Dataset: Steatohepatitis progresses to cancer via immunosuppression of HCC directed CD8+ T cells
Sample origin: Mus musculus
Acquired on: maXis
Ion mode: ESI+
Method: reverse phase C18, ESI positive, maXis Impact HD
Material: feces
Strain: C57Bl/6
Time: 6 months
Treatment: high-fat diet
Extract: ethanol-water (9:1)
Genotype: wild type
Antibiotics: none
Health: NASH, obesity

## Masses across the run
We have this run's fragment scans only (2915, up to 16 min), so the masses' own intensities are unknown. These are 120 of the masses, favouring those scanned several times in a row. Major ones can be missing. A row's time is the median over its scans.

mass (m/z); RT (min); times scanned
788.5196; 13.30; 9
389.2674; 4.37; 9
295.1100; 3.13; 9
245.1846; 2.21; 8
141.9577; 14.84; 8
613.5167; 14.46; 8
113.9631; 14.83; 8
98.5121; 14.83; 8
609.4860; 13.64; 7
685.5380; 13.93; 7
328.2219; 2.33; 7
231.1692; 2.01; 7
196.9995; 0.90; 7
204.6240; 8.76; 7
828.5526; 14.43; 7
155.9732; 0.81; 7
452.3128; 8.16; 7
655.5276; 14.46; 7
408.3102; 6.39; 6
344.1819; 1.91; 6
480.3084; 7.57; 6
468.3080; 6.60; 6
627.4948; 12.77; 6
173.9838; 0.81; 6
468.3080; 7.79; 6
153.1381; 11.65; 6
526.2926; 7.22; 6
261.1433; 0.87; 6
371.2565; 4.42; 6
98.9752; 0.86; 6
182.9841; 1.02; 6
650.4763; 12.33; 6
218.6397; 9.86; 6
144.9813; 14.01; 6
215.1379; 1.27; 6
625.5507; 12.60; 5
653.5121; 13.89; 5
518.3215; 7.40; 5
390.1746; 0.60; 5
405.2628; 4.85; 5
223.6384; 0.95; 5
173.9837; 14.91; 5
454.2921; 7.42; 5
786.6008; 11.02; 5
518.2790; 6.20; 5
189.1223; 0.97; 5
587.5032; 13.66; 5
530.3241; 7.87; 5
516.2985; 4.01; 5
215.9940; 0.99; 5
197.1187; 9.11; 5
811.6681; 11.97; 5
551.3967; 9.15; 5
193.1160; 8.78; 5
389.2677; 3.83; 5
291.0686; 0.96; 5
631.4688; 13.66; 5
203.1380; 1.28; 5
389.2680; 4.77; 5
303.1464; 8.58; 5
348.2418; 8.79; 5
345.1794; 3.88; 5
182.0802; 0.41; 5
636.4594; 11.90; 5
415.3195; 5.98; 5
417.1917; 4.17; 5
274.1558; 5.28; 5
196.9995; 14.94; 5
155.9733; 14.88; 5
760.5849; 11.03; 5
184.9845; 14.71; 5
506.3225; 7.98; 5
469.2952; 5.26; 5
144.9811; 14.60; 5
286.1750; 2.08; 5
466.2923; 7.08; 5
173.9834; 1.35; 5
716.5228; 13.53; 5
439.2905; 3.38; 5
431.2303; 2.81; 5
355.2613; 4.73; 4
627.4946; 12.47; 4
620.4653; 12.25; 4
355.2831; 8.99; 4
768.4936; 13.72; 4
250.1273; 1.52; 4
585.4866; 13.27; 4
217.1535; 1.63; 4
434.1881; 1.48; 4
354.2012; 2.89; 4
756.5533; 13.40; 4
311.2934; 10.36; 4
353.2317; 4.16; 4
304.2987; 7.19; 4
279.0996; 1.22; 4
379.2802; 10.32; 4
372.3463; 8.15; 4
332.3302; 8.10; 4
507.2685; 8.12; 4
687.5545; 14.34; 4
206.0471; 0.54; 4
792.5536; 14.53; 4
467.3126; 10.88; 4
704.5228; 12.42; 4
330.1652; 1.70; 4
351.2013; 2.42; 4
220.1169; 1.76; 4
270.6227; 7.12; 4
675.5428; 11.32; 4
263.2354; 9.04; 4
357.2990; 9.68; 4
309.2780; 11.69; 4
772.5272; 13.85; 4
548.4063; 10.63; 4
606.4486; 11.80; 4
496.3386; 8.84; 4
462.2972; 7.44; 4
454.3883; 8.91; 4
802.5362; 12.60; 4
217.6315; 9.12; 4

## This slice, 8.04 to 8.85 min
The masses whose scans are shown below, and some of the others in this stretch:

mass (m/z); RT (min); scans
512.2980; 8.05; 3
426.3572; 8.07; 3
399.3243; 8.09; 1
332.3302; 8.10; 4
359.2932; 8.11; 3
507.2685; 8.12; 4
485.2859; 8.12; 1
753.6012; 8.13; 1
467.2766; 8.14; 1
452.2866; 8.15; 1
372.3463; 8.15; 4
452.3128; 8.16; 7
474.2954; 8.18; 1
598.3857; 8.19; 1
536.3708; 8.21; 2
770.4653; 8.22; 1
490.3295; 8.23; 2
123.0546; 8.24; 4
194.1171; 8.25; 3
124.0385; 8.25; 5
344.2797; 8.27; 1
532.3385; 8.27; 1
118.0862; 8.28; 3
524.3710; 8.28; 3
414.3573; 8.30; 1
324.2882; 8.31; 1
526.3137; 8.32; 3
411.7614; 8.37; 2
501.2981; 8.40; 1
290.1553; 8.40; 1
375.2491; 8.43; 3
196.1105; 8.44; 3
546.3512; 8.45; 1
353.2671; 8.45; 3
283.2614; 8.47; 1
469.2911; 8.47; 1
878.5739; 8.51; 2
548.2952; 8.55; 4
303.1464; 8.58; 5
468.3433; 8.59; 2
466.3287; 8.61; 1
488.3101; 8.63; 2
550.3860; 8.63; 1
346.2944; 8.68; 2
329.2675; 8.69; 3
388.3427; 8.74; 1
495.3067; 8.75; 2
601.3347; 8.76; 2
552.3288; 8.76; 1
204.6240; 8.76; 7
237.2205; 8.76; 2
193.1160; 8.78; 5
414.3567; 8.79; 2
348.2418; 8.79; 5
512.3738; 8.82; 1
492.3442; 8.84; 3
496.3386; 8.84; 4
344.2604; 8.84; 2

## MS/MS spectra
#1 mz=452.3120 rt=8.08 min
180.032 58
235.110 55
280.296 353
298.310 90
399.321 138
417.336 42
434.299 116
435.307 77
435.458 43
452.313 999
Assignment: Tentatively the lipid LPE O-17:1 (C22H46NO6P, [M+H]+). This scan alone may not settle the call.
Assigned peaks:
- m/z 280.296 C19H38N+
- m/z 298.310 C19H40NO+
- m/z 434.299 C22H45NO5P+ loss of H2O
- m/z 452.313 precursor

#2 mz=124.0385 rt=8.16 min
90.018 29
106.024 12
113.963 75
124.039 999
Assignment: Best ion formula, uncertain: C6H6NO2+.

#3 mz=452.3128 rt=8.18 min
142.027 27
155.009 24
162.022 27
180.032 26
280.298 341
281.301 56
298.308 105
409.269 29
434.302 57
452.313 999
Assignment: Tentatively the lipid LPE O-17:1 (C22H46NO6P, [M+H]+).
Assigned peaks:
- m/z 155.009 C3H8O5P+
- m/z 280.298 C19H38N+
- m/z 298.308 C19H40NO+
- m/z 409.269 C20H42O6P+ loss of C2H5N
- m/z 434.302 C22H45NO5P+ loss of H2O
- m/z 452.313 precursor

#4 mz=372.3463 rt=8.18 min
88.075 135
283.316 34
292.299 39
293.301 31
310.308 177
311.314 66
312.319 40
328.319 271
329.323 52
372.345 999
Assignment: Best ion formula, uncertain: C22H46NO3+.
Assigned peaks:
- m/z 88.075 C4H10NO+
- m/z 292.299 C20H38N+
- m/z 310.308 C20H40NO+ loss of C2H6O2
- m/z 328.319 C20H42NO2+ loss of C2H4O
- m/z 372.345 precursor

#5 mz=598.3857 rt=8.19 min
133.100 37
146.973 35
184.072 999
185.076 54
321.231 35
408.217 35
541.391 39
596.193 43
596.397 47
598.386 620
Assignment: Best ion formula, uncertain: C32H57NO7P+.
Assigned peaks:
- m/z 184.072 C5H15NO4P+
- m/z 598.386 precursor

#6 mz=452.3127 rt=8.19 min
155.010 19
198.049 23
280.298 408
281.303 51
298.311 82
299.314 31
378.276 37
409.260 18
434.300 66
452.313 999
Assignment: Tentatively the lipid LPE O-17:1 (C22H46NO6P, [M+H]+).
Assigned peaks:
- m/z 155.010 C3H8O5P+
- m/z 280.298 C19H38N+
- m/z 298.311 C19H40NO+
- m/z 378.276 C19H41NO4P+ loss of C3H6O2
- m/z 434.300 C22H45NO5P+ loss of H2O
- m/z 452.313 precursor

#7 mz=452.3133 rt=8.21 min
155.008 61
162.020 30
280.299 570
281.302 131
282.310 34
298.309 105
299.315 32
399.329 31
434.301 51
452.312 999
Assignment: Tentatively the lipid LPE O-17:1 (C22H46NO6P, [M+H]+). This scan alone may not settle the call.
Assigned peaks:
- m/z 280.299 C19H38N+
- m/z 298.309 C19H40NO+
- m/z 434.301 C22H45NO5P+ loss of H2O
- m/z 452.312 precursor

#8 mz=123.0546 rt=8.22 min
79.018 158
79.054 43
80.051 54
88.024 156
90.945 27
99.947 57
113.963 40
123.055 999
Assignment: Ion C6H7N2O+, likely [M+H]+ of C6H6N2O; structure open.

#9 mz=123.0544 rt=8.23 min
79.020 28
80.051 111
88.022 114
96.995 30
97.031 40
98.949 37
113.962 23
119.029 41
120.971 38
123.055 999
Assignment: Best ion formula, uncertain: C6H7N2O+. This scan alone may not settle the call.

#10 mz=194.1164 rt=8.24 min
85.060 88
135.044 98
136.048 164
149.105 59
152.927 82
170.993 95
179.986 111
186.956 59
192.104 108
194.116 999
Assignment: Best ion formula, uncertain: C11H16NO2+. This scan alone may not settle the call.

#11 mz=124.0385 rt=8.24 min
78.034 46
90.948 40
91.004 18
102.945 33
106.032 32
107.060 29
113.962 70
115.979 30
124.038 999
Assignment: Ion formula C6H6NO2+; adduct and structure open.

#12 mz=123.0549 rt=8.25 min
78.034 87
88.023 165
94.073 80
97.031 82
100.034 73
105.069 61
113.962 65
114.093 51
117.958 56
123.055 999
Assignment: Best ion formula, uncertain: C6H7N2O+.

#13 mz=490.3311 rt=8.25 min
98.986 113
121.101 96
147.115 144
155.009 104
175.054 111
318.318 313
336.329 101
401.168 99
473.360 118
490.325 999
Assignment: Best ion formula, uncertain: C25H49NO6P+. This scan alone may not settle the call.

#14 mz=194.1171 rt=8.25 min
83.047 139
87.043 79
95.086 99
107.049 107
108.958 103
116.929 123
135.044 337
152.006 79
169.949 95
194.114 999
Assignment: Losses from the precursor: C3H9N to 135.044. Fragments with one fitting formula: 95.086 C7H11+, 87.043 C4H7O2+. No confident formula. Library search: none.

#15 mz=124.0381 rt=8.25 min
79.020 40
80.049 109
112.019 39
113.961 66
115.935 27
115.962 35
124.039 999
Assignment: Ion formula C6H6NO2+; adduct and structure open. This scan alone may not settle the call.

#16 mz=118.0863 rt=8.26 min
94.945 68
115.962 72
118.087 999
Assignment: Ion formula C5H12NO2+; adduct and structure open.

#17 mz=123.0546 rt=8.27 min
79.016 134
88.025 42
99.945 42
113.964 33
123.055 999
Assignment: Ion C6H7N2O+, likely [M+H]+ of C6H6N2O; structure open.
Possible structures for C6H6N2O [M+H]+ (probability):
- Nicotinamide, NC(=O)c1cccnc1: 12%
- Picolinamide, NC(=O)c1ccccn1: 4%
- other: 84%
Assigned peaks:
- m/z 79.016 C5H3O+ loss of CH4N2
- m/z 123.055 precursor

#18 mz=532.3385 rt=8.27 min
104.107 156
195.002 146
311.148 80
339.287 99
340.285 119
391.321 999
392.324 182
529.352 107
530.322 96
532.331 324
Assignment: Fragments are those of a lysophosphatidylethanolamine. Mass fits LPE 22:3, C27H50NO7P, as [M+H]+.
Assigned peaks:
- m/z 339.287 C21H39O3+
- m/z 340.285 C20H38NO3+
- m/z 391.321 C25H43O3+

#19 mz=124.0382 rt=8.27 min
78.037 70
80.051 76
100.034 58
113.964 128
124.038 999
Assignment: Best ion formula, uncertain: C6H6NO2+. This scan alone may not settle the call.

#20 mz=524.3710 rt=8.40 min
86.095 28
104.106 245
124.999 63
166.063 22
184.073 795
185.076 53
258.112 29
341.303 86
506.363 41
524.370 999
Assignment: [M+H]+ of LPC 18:0, C26H54NO7P (rule-based lipid annotation).
Assigned peaks:
- m/z 104.106 C5H14NO+
- m/z 124.999 C2H6O4P+
- m/z 184.073 C5H15NO4P+
- m/z 341.303 C21H41O3+
- m/z 506.363 C26H53NO6P+ loss of H2O
- m/z 524.370 precursor

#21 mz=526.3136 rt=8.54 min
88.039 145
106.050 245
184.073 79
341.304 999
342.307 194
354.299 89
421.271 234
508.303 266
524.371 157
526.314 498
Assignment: Ion formula C24H49NO9P+; adduct and structure open. Class: Glycerophospholipids.
Assigned peaks:
- m/z 88.039 C3H6NO2+
- m/z 106.050 C3H8NO3+
- m/z 184.073 C5H15NO4P+
- m/z 341.304 C21H41O3+
- m/z 354.299 C21H40NO3+
- m/z 421.271 C21H42O6P+
- m/z 508.303 C24H47NO8P+ loss of H2O
- m/z 526.314 precursor

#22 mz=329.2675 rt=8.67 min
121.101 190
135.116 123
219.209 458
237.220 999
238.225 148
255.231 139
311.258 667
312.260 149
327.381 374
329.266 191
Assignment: Ion formula C19H37O4+; adduct and structure open.
Assigned peaks:
- m/z 121.101 C9H13+
- m/z 135.116 C10H15+
- m/z 219.209 C16H27+
- m/z 237.220 C16H29O+ loss of C3H8O3
- m/z 255.231 C16H31O2+ loss of C3H6O2
- m/z 311.258 C19H35O3+ loss of H2O
- m/z 329.266 precursor

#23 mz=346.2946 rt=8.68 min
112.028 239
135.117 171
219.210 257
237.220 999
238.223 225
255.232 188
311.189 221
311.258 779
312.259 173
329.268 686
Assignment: Likely the lipid MG 16:1 (C19H36O4, [M+NH4]+).
Assigned peaks:
- m/z 135.117 C10H15+
- m/z 219.210 C16H27+
- m/z 237.220 C16H29O+
- m/z 255.232 C16H31O2+ loss of C3H9NO2
- m/z 311.258 C19H35O3+ loss of H2O + NH3
- m/z 329.268 C19H37O4+ loss of NH3

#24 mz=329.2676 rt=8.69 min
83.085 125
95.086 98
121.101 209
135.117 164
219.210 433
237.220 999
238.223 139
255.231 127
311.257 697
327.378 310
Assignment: Appears at about the same time as scan 23, and together they fit one molecule, C19H36O4, as [M+NH4]+ there and [M+H]+ here. The ion is then C19H37O4+.
Assigned peaks:
- m/z 83.085 C6H11+
- m/z 95.086 C7H11+
- m/z 121.101 C9H13+
- m/z 135.117 C10H15+
- m/z 219.210 C16H27+
- m/z 237.220 C16H29O+ loss of C3H8O3
- m/z 255.231 C16H31O2+ loss of C3H6O2
- m/z 311.257 C19H35O3+ loss of H2O

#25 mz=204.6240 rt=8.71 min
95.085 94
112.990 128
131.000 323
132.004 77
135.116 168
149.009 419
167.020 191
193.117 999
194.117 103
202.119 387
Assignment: No confident formula. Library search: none.

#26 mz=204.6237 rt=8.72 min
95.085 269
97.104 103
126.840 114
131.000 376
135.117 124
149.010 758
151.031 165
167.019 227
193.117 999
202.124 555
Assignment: No confident formula. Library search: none.

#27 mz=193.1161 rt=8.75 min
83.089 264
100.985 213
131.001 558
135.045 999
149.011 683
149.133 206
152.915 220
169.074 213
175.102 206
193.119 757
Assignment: No confident formula. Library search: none.

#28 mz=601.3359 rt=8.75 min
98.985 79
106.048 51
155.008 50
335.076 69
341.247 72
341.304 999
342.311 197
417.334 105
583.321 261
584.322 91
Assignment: Likely the lipid LPI 18:0 (C27H53O12P, [M+H]+).
Assigned peaks:
- m/z 98.985 H4O4P+
- m/z 335.076 C9H20O11P+
- m/z 341.304 C21H41O3+
- m/z 583.321 C27H52O11P+ loss of H2O

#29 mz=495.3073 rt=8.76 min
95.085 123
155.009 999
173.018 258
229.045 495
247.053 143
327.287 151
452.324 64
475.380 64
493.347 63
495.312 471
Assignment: Tentatively the lipid LPG 18:0 (C24H49O9P, [M+H-H2O]+). This scan alone may not settle the call.
Assigned peaks:
- m/z 95.085 C7H11+
- m/z 155.009 C3H8O5P+
- m/z 229.045 C6H14O7P+
- m/z 327.287 C20H39O3+

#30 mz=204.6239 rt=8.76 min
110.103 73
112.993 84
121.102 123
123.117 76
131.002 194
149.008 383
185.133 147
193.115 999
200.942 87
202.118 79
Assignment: No confident formula. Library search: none.

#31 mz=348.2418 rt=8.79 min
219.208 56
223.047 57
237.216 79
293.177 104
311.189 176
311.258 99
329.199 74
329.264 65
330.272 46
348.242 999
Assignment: No confident formula. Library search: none.

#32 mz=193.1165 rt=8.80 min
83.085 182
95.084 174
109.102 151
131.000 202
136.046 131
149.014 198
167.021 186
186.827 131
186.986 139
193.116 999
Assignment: No confident formula. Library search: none.

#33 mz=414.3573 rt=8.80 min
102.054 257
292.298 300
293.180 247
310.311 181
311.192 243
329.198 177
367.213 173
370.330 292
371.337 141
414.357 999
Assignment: Best ion formula, uncertain: C24H48NO4+.

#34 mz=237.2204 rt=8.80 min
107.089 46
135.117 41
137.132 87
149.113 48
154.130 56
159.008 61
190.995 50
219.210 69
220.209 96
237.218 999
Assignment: Ion C16H29O+, likely [M+H]+ of C16H28O; structure open.

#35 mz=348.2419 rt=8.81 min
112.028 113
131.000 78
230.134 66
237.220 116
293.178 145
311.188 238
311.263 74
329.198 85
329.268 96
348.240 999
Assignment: No confident formula. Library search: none.

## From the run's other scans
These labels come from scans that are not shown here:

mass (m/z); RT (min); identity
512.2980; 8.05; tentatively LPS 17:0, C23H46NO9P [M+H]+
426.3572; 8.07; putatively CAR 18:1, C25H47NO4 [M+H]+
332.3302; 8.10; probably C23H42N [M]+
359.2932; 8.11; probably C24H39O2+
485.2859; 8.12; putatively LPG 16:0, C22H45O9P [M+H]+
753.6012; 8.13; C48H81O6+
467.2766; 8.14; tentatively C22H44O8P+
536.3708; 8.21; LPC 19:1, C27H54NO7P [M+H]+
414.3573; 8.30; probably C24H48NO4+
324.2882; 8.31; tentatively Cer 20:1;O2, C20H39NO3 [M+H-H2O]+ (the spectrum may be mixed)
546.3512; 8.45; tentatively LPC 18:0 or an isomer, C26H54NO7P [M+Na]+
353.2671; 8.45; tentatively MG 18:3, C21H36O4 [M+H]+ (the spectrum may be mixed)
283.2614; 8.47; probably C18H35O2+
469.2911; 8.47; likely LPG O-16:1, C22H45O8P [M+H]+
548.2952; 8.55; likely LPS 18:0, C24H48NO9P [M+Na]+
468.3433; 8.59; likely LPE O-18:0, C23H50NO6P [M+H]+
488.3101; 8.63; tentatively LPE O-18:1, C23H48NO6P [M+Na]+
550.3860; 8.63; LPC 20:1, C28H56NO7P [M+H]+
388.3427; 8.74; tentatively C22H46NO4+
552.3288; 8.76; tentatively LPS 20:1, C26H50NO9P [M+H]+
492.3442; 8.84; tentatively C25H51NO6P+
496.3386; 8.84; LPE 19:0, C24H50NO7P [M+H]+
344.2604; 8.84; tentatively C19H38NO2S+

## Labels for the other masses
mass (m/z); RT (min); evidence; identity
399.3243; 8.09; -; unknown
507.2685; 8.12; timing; probably [M+Na]+ of the molecule that gives 485.2859 (putatively LPG 16:0)
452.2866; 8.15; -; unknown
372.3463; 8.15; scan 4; tentatively C22H46NO3+
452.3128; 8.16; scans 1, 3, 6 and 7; tentatively LPE O-17:1, C22H46NO6P [M+H]+
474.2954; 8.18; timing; probably [M+Na]+ of the molecule that gives 452.3128 (tentatively LPE O-17:1)
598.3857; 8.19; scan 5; tentatively C32H57NO7P+
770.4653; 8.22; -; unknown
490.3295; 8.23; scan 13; tentatively C25H49NO6P+
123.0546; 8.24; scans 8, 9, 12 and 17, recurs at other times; probably C6H6N2O [M+H]+ (perhaps background, or a peak's tail)
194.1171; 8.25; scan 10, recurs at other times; tentatively C11H16NO2+ (perhaps background, or a peak's tail)
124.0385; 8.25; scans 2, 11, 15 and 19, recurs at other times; tentatively C6H6NO2+ (perhaps background, or a peak's tail)
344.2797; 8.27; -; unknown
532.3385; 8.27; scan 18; LPE 22:3, C27H50NO7P [M+H]+
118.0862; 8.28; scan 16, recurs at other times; probably C5H12NO2+ (perhaps background, or a peak's tail)
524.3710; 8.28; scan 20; LPC 18:0, C26H54NO7P [M+H]+
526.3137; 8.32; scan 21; C24H49NO9P+
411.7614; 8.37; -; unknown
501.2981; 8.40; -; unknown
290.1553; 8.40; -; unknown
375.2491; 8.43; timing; probably [M+Na]+ of the molecule that gives 353.2671 (tentatively MG 18:3)
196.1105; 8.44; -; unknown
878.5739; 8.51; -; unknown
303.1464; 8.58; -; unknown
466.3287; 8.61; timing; probably [M+H]+ of the molecule that gives 488.3101 (tentatively LPE O-18:1)
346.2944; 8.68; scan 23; likely MG 16:1, C19H36O4 [M+NH4]+
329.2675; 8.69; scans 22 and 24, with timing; probably [M+H]+ of the molecule that gives 346.2944 (likely MG 16:1)
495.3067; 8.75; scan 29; tentatively LPG 18:0, C24H49O9P [M+H-H2O]+
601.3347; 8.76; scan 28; likely LPI 18:0, C27H53O12P [M+H]+
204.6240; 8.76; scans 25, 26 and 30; unknown
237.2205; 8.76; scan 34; probably C16H28O [M+H]+
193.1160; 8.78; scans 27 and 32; unknown
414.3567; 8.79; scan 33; tentatively C24H48NO4+
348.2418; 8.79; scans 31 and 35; unknown
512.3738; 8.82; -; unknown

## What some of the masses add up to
- At 8.12 min, 2 masses probably come from one molecule, putatively LPG 16:0 (C22H45O9P): 485.2859 [M+H]+ and 507.2685 [M+Na]+.
- At 8.16 min, 2 masses probably come from one molecule, tentatively LPE O-17:1 (C22H46NO6P): 452.3128 [M+H]+ and 474.2954 [M+Na]+.
- At 8.45 min, 2 masses probably come from one molecule, tentatively MG 18:3 (C21H36O4): 353.2671 [M+H]+ and 375.2491 [M+Na]+.
- At 8.63 min, 2 masses probably come from one molecule, tentatively LPE O-18:1 (C23H48NO6P): 488.3101 [M+Na]+ and 466.3287 [M+H]+.
- At 8.68 min, 2 masses probably come from one molecule, likely MG 16:1 (C19H36O4): 346.2944 [M+NH4]+ and 329.2675 [M+H]+.